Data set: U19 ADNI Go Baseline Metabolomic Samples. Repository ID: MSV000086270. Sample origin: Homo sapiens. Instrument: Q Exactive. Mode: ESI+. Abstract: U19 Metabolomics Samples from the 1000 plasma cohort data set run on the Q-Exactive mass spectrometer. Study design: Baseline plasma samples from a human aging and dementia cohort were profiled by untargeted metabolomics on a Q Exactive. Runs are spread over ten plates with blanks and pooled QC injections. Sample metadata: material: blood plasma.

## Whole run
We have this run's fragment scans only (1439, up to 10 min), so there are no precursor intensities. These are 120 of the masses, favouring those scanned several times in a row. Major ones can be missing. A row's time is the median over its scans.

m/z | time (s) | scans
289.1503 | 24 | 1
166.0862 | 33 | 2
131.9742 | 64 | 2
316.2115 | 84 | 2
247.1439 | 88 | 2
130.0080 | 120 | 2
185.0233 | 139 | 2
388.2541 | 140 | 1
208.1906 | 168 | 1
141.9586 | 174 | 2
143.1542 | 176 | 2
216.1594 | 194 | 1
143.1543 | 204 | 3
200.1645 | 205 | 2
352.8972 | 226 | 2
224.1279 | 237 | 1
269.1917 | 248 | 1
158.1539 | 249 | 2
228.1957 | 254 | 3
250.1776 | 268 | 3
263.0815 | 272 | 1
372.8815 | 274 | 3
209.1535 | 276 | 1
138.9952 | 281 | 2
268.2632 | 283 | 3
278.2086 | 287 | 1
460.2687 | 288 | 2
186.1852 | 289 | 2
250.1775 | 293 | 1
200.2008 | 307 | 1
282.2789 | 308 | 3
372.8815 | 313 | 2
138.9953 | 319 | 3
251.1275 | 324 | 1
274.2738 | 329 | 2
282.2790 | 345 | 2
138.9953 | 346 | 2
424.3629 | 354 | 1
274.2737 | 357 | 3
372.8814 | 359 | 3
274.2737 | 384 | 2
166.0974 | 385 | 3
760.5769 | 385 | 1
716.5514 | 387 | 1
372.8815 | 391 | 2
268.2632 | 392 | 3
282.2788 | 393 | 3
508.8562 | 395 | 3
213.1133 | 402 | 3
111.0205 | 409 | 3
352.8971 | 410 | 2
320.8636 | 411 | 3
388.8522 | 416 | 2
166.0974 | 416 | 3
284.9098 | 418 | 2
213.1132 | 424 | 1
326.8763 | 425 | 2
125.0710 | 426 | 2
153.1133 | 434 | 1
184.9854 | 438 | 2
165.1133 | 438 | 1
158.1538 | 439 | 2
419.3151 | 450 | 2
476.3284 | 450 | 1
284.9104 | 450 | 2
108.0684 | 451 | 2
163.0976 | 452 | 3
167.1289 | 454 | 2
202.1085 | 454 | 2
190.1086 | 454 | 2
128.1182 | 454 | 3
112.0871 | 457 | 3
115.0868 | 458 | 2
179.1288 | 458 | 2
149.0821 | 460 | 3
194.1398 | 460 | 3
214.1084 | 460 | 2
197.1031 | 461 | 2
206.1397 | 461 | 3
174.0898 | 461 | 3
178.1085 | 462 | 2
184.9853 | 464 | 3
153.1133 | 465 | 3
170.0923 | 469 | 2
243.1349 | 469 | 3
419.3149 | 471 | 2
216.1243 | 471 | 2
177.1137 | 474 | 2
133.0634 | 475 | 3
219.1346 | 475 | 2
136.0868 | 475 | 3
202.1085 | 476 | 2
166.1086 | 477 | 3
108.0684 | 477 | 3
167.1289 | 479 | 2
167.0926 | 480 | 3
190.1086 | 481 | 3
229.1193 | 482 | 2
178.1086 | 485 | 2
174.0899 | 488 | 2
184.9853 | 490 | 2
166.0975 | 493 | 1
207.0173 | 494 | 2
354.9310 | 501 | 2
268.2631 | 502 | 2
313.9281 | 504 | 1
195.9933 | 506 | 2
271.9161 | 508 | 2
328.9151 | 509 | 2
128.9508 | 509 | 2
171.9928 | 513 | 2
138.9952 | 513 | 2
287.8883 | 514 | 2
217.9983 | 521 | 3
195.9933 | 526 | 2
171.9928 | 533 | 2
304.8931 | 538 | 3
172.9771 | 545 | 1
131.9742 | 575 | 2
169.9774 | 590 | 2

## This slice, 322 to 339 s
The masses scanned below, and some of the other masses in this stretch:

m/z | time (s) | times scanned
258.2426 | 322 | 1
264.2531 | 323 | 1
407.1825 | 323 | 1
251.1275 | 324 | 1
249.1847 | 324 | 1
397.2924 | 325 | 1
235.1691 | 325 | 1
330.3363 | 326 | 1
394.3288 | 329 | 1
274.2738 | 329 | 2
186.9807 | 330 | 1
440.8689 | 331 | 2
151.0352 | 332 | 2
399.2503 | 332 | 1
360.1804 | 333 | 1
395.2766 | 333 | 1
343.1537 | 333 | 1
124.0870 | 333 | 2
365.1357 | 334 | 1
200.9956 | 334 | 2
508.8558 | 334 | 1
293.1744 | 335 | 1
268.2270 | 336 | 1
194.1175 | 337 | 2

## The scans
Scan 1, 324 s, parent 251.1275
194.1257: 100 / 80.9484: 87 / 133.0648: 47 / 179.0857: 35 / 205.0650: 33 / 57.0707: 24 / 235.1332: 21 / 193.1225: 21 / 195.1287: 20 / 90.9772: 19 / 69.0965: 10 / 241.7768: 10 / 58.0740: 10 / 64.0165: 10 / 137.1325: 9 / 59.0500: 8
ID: Likely formula C14H18O4 ([M+H]+, ion C14H19O4+).

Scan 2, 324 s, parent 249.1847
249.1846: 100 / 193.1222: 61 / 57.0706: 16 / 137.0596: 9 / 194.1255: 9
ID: [M+H]+ of C16H24O2, probably 3',5'-Bis(tert-butyl)-4'-hydroxyacetophenone, CC(=O)c1cc(C(C)(C)C)c(O)c(C(C)(C)C)c1.
Peaks: 57.0706 = C4H9+ (loss of C12H16O2); 137.0596 = C8H9O2+ (loss of C8H16); 193.1222 = C12H17O2+ (loss of C4H8); 249.1846 = C16H25O2+ (precursor)
Chance of each structure for C16H24O2 [M+H]+: 0.71 3',5'-Bis(tert-butyl)-4'-hydroxyacetophenone, CC(=O)c1cc(C(C)(C)C)c(O)c(C(C)(C)C)c1; 0.06 methyl 3,5-ditert-butylbenzoate, COC(=O)c1cc(C(C)(C)C)cc(C(C)(C)C)c1; 0.04 3,5-ditert-butyl-2-methoxybenzaldehyde, COc1c(C=O)cc(C(C)(C)C)cc1C(C)(C)C; 0.19 not listed

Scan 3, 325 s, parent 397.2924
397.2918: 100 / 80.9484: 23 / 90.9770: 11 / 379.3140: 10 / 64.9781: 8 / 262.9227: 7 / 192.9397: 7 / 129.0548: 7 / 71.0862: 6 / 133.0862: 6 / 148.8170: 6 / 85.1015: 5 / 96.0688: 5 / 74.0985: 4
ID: By mass alone: 133.0862 C6H13O3+, 129.0548 C6H9O3+, 85.1015 C6H13+. Possible markers: 133.0862 (polyethylene glycol unit).

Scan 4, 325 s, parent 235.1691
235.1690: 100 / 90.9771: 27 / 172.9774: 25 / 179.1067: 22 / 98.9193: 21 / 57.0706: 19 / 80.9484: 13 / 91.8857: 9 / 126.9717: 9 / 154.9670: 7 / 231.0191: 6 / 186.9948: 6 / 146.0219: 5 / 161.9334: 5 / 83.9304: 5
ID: Composition C15H23O2+; not identified further. A better scan would help confirm this.

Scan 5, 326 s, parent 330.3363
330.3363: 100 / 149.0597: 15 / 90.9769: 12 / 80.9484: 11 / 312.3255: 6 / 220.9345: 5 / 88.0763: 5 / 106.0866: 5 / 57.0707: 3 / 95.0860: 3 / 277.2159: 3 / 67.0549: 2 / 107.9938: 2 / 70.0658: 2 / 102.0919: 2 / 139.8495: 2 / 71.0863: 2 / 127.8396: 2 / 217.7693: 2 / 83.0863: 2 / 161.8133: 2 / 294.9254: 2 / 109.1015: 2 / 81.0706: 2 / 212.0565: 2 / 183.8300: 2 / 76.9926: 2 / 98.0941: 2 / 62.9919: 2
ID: Composition C20H44NO2+; not identified further.

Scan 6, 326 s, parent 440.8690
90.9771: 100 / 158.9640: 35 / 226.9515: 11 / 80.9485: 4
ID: Reads as inorganic or metal-containing ion.

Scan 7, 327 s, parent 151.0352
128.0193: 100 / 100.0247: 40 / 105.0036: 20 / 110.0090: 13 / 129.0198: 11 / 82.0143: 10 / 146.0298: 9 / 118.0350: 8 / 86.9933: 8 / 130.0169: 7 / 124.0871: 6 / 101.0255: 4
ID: Reads as magnesium adduct ion (MgC5H7N2O2+).

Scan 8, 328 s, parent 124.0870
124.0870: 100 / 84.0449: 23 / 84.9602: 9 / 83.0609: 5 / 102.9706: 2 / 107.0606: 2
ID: Best ion formula, uncertain: C6H10N3+.

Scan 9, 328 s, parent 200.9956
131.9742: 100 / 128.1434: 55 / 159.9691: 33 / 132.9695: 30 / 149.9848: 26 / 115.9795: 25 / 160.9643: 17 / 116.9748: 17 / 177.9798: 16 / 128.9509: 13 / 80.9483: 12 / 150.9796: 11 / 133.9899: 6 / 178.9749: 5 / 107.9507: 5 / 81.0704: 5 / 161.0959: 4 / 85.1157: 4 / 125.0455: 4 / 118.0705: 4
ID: Reads as inorganic or metal-containing ion.

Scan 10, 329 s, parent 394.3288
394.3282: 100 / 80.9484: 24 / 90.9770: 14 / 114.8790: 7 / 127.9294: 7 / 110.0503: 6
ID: Composition C22H45NNaO3+; not identified further. Another ion of the same compound would help confirm this.

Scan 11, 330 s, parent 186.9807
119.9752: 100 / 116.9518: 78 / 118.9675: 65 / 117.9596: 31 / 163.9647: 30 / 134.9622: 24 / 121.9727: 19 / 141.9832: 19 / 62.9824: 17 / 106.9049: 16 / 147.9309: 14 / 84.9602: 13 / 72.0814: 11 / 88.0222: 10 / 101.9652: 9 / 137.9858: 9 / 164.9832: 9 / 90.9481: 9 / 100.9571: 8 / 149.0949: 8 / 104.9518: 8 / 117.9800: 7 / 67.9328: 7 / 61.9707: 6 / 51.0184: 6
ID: Reads as inorganic or metal-containing ion.

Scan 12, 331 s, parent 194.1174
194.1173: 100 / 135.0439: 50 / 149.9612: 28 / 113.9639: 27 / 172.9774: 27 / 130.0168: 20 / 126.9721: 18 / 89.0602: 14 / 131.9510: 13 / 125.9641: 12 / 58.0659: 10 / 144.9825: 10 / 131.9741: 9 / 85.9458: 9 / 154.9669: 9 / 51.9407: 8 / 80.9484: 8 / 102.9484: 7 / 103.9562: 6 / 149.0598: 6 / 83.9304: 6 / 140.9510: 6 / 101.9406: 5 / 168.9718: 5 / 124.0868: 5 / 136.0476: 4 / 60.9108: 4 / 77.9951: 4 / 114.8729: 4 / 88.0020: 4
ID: Composition C11H16NO2+; not identified further. A better scan would help confirm this.

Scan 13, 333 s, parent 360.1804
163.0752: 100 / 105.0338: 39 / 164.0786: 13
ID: Tentatively Di(propylene glycol) dibenzoate, CC(COCC(C)OC(=O)c1ccccc1)OC(=O)c1ccccc1 (C20H22O5, [M+NH4]+).
Peaks: 105.0338 = C7H5O+; 163.0752 = C10H11O2+ (loss of C10H15NO3)
Chance of each structure for C20H22O5 [M+NH4]+: 0.63 Di(propylene glycol) dibenzoate, CC(COCC(C)OC(=O)c1ccccc1)OC(=O)c1ccccc1; 0.14 2-(2-benzoyloxypropoxy)propyl benzoate, CC(COC(=O)c1ccccc1)OCC(C)OC(=O)c1ccccc1; 0.06 2-(1-benzoyloxypropan-2-yloxy)propyl benzoate, CC(COC(=O)c1ccccc1)OC(C)COC(=O)c1ccccc1; 0.04 3-(3-benzoyloxypropoxy)propyl benzoate, O=C(OCCCOCCCOC(=O)c1ccccc1)c1ccccc1; 0.13 not listed

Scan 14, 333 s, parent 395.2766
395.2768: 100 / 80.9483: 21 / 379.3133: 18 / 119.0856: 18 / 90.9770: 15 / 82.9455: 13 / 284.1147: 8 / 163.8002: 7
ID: Composition C21H40NaO5+; not identified further. Another ion of the same compound would help confirm this.

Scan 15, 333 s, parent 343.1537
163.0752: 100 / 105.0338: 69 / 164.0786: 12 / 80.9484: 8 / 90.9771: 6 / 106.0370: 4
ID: Elutes with scan 13, and together they fit one molecule, C20H22O5, as [M+NH4]+ there and [M+H]+ here. Tentatively Di(propylene glycol) dibenzoate, CC(COCC(C)OC(=O)c1ccccc1)OC(=O)c1ccccc1 (C20H22O5, [M+H]+). Likely class: Benzene and substituted derivatives.
Peaks: 105.0338 = C7H5O+; 163.0752 = C10H11O2+ (loss of C10H12O3)
Chance of each structure for C20H22O5 [M+H]+: 0.61 Di(propylene glycol) dibenzoate, CC(COCC(C)OC(=O)c1ccccc1)OC(=O)c1ccccc1; 0.11 2-(2-benzoyloxypropoxy)propyl benzoate, CC(COC(=O)c1ccccc1)OCC(C)OC(=O)c1ccccc1; 0.10 3-(3-benzoyloxypropoxy)propyl benzoate, O=C(OCCCOCCCOC(=O)c1ccccc1)c1ccccc1; 0.09 2-(1-benzoyloxypropan-2-yloxy)propyl benzoate, CC(COC(=O)c1ccccc1)OC(C)COC(=O)c1ccccc1; 0.09 not listed

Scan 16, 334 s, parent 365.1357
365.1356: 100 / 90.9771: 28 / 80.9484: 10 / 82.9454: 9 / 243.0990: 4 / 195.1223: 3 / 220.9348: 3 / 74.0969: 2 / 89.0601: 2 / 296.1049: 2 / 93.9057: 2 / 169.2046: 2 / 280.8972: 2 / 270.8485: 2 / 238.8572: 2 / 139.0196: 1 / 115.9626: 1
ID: Elutes with scan 13, and together they fit one molecule, C20H22O5, as [M+NH4]+ there and [M+Na]+ here. That would make the ion C20H22NaO5+.

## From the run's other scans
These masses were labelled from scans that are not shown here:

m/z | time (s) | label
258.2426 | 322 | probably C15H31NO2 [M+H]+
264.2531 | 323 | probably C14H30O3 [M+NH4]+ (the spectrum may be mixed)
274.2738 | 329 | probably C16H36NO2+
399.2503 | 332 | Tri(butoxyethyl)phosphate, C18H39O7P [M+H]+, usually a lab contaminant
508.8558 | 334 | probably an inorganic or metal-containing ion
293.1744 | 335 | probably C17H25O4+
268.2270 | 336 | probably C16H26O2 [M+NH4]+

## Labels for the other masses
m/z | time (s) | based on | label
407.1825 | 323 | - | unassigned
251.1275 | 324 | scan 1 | probably C14H18O4 [M+H]+
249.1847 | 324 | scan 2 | likely 3',5'-Bis(tert-butyl)-4'-hydroxyacetophenone, C16H24O2 [M+H]+, usually a lab contaminant
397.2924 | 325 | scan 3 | unassigned
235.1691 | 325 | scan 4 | probably C15H23O2+
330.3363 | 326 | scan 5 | probably C20H44NO2+
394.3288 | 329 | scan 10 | probably C22H45NNaO3+
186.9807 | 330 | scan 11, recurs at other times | probably an inorganic or metal-containing ion (perhaps background, or a peak's tail)
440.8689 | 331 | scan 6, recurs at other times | probably an inorganic or metal-containing ion (perhaps background, or a peak's tail)
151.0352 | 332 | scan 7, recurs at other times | probably a magnesium adduct ion (perhaps background, or a peak's tail)
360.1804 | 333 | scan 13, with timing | probably [M+NH4]+ of the molecule that gives 343.1537 (tentatively Di(propylene glycol) dibenzoate), usually a lab contaminant
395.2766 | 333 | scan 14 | probably C21H40NaO5+
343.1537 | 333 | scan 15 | tentatively Di(propylene glycol) dibenzoate, C20H22O5 [M+H]+, usually a lab contaminant
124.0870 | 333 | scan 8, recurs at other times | tentatively C6H10N3+ (perhaps background, or a peak's tail)
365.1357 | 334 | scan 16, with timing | probably [M+Na]+ of the molecule that gives 343.1537 (tentatively Di(propylene glycol) dibenzoate), usually a lab contaminant
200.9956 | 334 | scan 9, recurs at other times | probably an inorganic or metal-containing ion (perhaps background, or a peak's tail)
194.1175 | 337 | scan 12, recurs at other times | probably C11H16NO2+ (perhaps background, or a peak's tail)

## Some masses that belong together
- At 333 s, 3 masses probably come from one molecule, tentatively Di(propylene glycol) dibenzoate (C20H22O5), usually a lab contaminant: 343.1537 [M+H]+, 365.1357 [M+Na]+ and 360.1804 [M+NH4]+.